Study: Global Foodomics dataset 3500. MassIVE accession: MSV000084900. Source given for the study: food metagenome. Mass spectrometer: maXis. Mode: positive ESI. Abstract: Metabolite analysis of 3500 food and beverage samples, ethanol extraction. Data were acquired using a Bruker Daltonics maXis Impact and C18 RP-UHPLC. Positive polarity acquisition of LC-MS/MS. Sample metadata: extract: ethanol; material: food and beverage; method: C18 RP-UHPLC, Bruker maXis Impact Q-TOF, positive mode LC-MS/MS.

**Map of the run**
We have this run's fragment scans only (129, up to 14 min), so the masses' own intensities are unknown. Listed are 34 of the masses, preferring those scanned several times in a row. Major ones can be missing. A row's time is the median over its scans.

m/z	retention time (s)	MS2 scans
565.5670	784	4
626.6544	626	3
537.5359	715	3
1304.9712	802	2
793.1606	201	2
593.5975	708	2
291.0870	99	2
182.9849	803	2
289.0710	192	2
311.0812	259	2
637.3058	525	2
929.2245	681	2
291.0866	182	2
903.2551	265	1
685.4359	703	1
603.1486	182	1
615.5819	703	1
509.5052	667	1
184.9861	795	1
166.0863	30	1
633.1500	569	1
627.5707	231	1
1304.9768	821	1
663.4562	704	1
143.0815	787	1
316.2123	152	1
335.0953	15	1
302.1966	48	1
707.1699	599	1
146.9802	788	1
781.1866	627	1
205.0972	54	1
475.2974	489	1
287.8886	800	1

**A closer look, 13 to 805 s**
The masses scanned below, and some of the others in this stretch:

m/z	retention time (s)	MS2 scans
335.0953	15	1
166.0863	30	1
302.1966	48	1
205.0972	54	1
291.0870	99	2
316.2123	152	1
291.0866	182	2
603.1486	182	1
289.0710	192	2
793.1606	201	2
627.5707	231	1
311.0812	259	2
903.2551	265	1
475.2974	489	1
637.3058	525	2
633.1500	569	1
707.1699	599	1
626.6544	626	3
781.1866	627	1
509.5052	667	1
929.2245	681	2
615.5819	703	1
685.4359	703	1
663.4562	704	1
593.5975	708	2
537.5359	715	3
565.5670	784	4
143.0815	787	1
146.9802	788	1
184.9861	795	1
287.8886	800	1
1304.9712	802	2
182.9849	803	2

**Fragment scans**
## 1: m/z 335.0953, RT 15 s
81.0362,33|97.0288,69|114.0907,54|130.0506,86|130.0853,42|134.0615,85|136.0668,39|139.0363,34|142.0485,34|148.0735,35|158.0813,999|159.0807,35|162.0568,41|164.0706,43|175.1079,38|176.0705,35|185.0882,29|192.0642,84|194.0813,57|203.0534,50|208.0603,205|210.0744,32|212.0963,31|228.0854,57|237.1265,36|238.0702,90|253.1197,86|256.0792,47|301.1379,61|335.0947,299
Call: By mass alone: 130.0506 C5H8NO3+, 97.0288 C5H5O2+.

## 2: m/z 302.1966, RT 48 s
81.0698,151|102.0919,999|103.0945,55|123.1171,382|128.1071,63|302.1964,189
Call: [M+H]+ of C15H27NO5; best candidate, uncertain: CC1(C)CC(OC(=O)CCC(=O)O)CC(C)(C)N1CCO.
Peak assignments: 81.0698: C6H9+; 102.0919: C5H12NO+; 123.1171: C9H15+; 128.1071: C7H14NO+; 302.1964: C15H28NO5+ precursor
Candidates for C15H27NO5 [M+H]+, with the chance of each: CC1(C)CC(OC(=O)CCC(=O)O)CC(C)(C)N1CCO 0.66; CC1(C)CC(O)CC(C)(C)N1CCOC(=O)CCC(=O)O 0.05; CCON1C(C)(C)CC(OC(=O)CCC(=O)O)CC1(C)C 0.04; CC(O)N1C(C)(C)CC(OC(=O)CCC(=O)O)CC1(C)C 0.03; something else 0.22

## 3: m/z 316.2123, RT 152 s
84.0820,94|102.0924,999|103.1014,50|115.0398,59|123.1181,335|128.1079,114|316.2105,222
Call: Tentative composition C16H30NO5+. This scan alone may not settle the call.

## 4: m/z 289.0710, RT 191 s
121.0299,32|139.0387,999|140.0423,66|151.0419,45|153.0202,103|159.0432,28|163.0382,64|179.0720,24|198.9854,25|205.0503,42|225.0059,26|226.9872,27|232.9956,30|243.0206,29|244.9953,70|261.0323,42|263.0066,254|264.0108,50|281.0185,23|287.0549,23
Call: [M+H]+ of C15H12O6; best candidate, uncertain: Dihydrokaempferol, O=C1c2c(O)cc(O)cc2OC(c2ccc(O)cc2)C1O. Likely class: Flavonoids. This scan alone may not settle the call.
Peak assignments: 139.0387: C7H7O3+; 163.0382: C9H7O3+; 205.0503: C11H9O4+ loss of C4H4O2
Candidates for C15H12O6 [M+H]+, with the chance of each: Dihydrokaempferol, O=C1c2c(O)cc(O)cc2OC(c2ccc(O)cc2)C1O 0.69; something else 0.31

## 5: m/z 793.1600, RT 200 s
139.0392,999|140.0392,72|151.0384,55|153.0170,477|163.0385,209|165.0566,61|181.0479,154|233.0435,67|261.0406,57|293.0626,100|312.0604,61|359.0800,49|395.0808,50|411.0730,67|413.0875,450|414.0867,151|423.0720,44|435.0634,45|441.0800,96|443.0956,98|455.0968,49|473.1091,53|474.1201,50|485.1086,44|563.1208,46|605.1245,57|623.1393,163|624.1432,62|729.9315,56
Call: C38H33O19+; most likely C38H32O19 as [M+H]+. No structure assigned.
Peak assignments: 139.0392: C7H7O3+; 151.0384: C8H7O3+; 163.0385: C9H7O3+; 233.0435: C12H9O5+; 261.0406: C13H9O6+; 359.0800: C11H19O13+; 395.0808: C14H19O13+; 411.0730: C21H15O9+; 413.0875: C21H17O9+; 423.0720: C22H15O9+; 441.0800: C22H17O10+; 443.0956: C22H19O10+; 455.0968: C23H19O10+; 473.1091: C23H21O11+; 485.1086: C24H21O11+; 623.1393: C31H27O14+

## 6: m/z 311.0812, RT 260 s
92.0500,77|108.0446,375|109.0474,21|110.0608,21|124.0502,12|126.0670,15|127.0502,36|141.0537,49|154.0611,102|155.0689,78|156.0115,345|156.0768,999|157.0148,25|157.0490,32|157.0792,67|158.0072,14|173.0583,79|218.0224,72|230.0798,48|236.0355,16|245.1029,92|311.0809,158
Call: Likely Sulfadimethoxine, COc1cc(NS(=O)(=O)c2ccc(N)cc2)nc(OC)n1 (C12H14N4O4S, [M+H]+). Likely class: Benzene and substituted derivatives.
Peak assignments: 92.0500: C6H6N+ (*c1ccc(N)cc1); 108.0446: C6H6NO+; 141.0537: C7H9O3+; 154.0611: C6H8N3O2+ (*Nc1cc(OC)nc(OC)n1); 156.0115: C6H6NO2S+ (*S(=O)(=O)c1ccc(N)cc1); 156.0768: C6H10N3O2+ (*Nc1cc(OC)nc(OC)n1); 218.0224: C6H8N3O4S+ (*S(=O)(=O)Nc1cc(OC)nc(OC)n1); 245.1029: C12H13N4O2+ loss of H2O2S; 311.0809: C12H15N4O4S+ precursor
Candidates for C12H14N4O4S [M+H]+, with the chance of each: Sulfadimethoxine, COc1cc(NS(=O)(=O)c2ccc(N)cc2)nc(OC)n1 0.79; sulphamoprine, COc1cc(OC)nc(NS(=O)(=O)c2ccc(N)cc2)n1 0.09; Sulfadoxine, COc1ncnc(NS(=O)(=O)c2ccc(N)cc2)c1OC 0.05; something else 0.07

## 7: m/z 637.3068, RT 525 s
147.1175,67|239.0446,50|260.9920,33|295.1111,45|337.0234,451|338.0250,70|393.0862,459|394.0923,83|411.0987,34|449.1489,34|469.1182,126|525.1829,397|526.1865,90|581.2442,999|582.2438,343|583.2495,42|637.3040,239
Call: Tentative composition C33H51O8P2+.
Peak assignments: 147.1175: C11H15+; 239.0446: C4H17O7P2+; 337.0234: C11H15O8P2+; 393.0862: C15H23O8P2+; 469.1182: C21H27O8P2+; 525.1829: C25H35O8P2+; 581.2442: C29H43O8P2+ loss of C4H8; 637.3040: C33H51O8P2+ precursor
Candidates for C33H50O8P2 [M+H]+, with the chance of each: CC(C)(C)c1ccc(OP2(=O)OCC3(CO2)COP(=O)(Oc2ccc(C(C)(C)C)cc2C(C)(C)C)OC3)c(C(C)(C)C)c1 0.47; something else 0.53

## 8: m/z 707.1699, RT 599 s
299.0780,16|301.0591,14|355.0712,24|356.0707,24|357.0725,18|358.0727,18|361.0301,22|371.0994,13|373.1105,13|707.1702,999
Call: Reads as siloxane background ion. This scan alone may not settle the call.

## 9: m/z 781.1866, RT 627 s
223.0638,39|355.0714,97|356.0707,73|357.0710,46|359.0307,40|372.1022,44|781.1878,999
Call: Reads as siloxane background ion.

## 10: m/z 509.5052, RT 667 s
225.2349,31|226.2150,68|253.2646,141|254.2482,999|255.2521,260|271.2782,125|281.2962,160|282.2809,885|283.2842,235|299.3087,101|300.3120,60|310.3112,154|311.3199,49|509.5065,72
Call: Tentatively N-[2-(tetradecanoylamino)ethyl]hexadecanamide, CCCCCCCCCCCCCCCC(=O)NCCNC(=O)CCCCCCCCCCCCC or a related isomer (C32H64N2O2, [M+H]+). Likely class: Fatty Acyls.
Peak assignments: 253.2646: C16H33N2+; 254.2482: C16H32NO+; 281.2962: C18H37N2+; 282.2809: C18H36NO+; 310.3112: C20H40NO+; 509.5065: C32H65N2O2+ precursor

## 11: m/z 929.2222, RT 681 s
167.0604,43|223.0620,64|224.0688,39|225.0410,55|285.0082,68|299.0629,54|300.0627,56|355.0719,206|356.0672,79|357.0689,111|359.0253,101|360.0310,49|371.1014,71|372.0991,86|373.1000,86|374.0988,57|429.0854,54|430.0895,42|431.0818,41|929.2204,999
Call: Reads as siloxane background ion.

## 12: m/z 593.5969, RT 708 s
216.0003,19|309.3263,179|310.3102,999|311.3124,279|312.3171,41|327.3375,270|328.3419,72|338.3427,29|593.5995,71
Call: Likely CCCCCCCCCCCCCCCCCC(=O)NCCNC(=O)CCCCCCCCCCCCCCCCC or a close isomer (C38H76N2O2, [M+H]+). Likely class: Fatty Acyls.
Peak assignments: 309.3263: C20H41N2+; 310.3102: C20H40NO+; 327.3375: C20H43N2O+; 593.5995: C38H77N2O2+ precursor

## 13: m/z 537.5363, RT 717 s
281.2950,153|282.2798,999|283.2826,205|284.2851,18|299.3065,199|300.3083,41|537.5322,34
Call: Tentatively N-[2-(hexadecanoylamino)ethyl]hexadecanamide, CCCCCCCCCCCCCCCC(=O)NCCNC(=O)CCCCCCCCCCCCCCC or a related isomer (C34H68N2O2, [M+H]+). Likely class: Fatty Acyls.
Peak assignments: 281.2950: C18H37N2+; 282.2798: C18H36NO+; 299.3065: C18H39N2O+; 537.5322: C34H69N2O2+ precursor

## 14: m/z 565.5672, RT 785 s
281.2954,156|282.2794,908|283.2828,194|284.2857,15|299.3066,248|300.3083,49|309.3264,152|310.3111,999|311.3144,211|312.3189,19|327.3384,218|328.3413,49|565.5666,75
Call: Tentatively N-[2-(hexadecanoylamino)ethyl]octadecanamide, CCCCCCCCCCCCCCCCCC(=O)NCCNC(=O)CCCCCCCCCCCCCCC or a related isomer (C36H72N2O2, [M+H]+). Likely class: Fatty Acyls.
Peak assignments: 281.2954: C18H37N2+; 282.2794: C18H36NO+; 299.3066: C18H39N2O+; 309.3264: C20H41N2+; 310.3111: C20H40NO+; 327.3384: C20H43N2O+; 565.5666: C36H73N2O2+ precursor

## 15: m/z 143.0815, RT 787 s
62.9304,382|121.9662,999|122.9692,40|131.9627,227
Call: Tentative composition C6H11N2O2+. Some main peaks are unassigned, so the spectrum may be mixed.

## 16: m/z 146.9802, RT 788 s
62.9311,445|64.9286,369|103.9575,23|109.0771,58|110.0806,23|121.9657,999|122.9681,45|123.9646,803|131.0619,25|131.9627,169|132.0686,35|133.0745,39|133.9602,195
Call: Reads as inorganic or metal-containing ion.

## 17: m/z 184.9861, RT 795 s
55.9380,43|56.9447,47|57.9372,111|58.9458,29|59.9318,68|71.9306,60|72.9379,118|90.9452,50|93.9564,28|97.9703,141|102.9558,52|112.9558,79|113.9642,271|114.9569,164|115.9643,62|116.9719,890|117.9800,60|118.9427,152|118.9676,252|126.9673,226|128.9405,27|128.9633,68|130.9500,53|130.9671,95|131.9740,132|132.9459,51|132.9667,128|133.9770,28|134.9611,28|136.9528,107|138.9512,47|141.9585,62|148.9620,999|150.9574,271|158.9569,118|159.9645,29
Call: Reads as inorganic or metal-containing ion.

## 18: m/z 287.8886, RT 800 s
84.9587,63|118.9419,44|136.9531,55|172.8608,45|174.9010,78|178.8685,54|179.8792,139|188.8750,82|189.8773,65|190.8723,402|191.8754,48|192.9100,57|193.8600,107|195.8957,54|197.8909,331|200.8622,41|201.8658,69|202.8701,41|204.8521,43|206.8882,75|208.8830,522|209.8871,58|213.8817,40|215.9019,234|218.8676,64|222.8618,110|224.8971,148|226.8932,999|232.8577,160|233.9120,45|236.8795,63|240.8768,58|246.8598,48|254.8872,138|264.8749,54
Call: Reads as inorganic or metal-containing ion.

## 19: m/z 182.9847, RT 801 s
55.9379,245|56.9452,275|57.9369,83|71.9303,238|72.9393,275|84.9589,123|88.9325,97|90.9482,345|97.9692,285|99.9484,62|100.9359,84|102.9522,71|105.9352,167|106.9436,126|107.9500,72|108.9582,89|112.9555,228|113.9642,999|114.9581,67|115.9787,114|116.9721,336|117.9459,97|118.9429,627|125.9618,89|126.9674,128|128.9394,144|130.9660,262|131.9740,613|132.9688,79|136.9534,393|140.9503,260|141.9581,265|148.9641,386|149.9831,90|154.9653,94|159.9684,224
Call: Reads as inorganic or metal-containing ion.

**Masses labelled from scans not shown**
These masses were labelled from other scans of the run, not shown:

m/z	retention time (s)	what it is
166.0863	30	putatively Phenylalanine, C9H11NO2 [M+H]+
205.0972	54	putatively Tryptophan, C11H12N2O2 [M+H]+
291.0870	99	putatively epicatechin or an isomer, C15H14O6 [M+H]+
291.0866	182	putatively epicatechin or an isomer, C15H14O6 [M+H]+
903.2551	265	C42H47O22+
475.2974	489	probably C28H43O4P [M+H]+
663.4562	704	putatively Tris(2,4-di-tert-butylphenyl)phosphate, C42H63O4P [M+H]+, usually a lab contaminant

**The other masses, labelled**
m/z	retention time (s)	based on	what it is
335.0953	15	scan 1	unknown
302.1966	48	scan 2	tentatively CC1(C)CC(OC(=O)CCC(=O)O)CC(C)(C)N1CCO, C15H27NO5 [M+H]+, usually a lab contaminant
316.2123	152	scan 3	tentatively C16H30NO5+
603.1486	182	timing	probably [2M+Na]+ of the molecule that gives 291.0866 (putatively epicatechin or an isomer)
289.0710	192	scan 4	tentatively Dihydrokaempferol, C15H12O6 [M+H]+
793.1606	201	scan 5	probably C38H32O19 [M+H]+
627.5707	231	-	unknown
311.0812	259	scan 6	likely Sulfadimethoxine, C12H14N4O4S [M+H]+, often an added standard
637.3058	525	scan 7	tentatively C33H51O8P2+
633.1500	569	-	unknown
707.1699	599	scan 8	probably a siloxane background ion
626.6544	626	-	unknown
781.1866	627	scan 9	probably a siloxane background ion
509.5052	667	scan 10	tentatively N-[2-(tetradecanoylamino)ethyl]hexadecanamide or an isomer, C32H64N2O2 [M+H]+, usually a lab contaminant
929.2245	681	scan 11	probably a siloxane background ion
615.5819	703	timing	probably [M+Na]+ of the molecule that gives 593.5975 (C38H76N2O2), usually a lab contaminant
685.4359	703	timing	probably [M+Na]+ of the molecule that gives 663.4562 (putatively Tris(2,4-di-tert-butylphenyl)phosphate), usually a lab contaminant
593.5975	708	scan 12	likely CCCCCCCCCCCCCCCCCC(=O)NCCNC(=O)CCCCCCCCCCCCCCCCC or an isomer, C38H76N2O2 [M+H]+, usually a lab contaminant
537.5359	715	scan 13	tentatively N-[2-(hexadecanoylamino)ethyl]hexadecanamide or an isomer, C34H68N2O2 [M+H]+, usually a lab contaminant
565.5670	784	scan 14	tentatively N-[2-(hexadecanoylamino)ethyl]octadecanamide or an isomer, C36H72N2O2 [M+H]+, usually a lab contaminant
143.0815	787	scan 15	tentatively C6H11N2O2+ (the spectrum may be mixed)
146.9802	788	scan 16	probably an inorganic or metal-containing ion
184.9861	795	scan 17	probably an inorganic or metal-containing ion
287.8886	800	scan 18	probably an inorganic or metal-containing ion
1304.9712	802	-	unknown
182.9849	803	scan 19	probably an inorganic or metal-containing ion

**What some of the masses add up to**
- At 182 s, 2 masses probably come from one molecule, putatively epicatechin or an isomer (C15H14O6): 291.0866 [M+H]+ and 603.1486 [2M+Na]+.
- At 704 s, 2 masses probably come from one molecule, putatively Tris(2,4-di-tert-butylphenyl)phosphate (C42H63O4P), usually a lab contaminant: 663.4562 [M+H]+ and 685.4359 [M+Na]+.
- At 708 s, 2 masses probably come from one molecule, likely CCCCCCCCCCCCCCCCCC(=O)NCCNC(=O)CCCCCCCCCCCCCCCCC or an isomer (C38H76N2O2), usually a lab contaminant: 593.5975 [M+H]+ and 615.5819 [M+Na]+.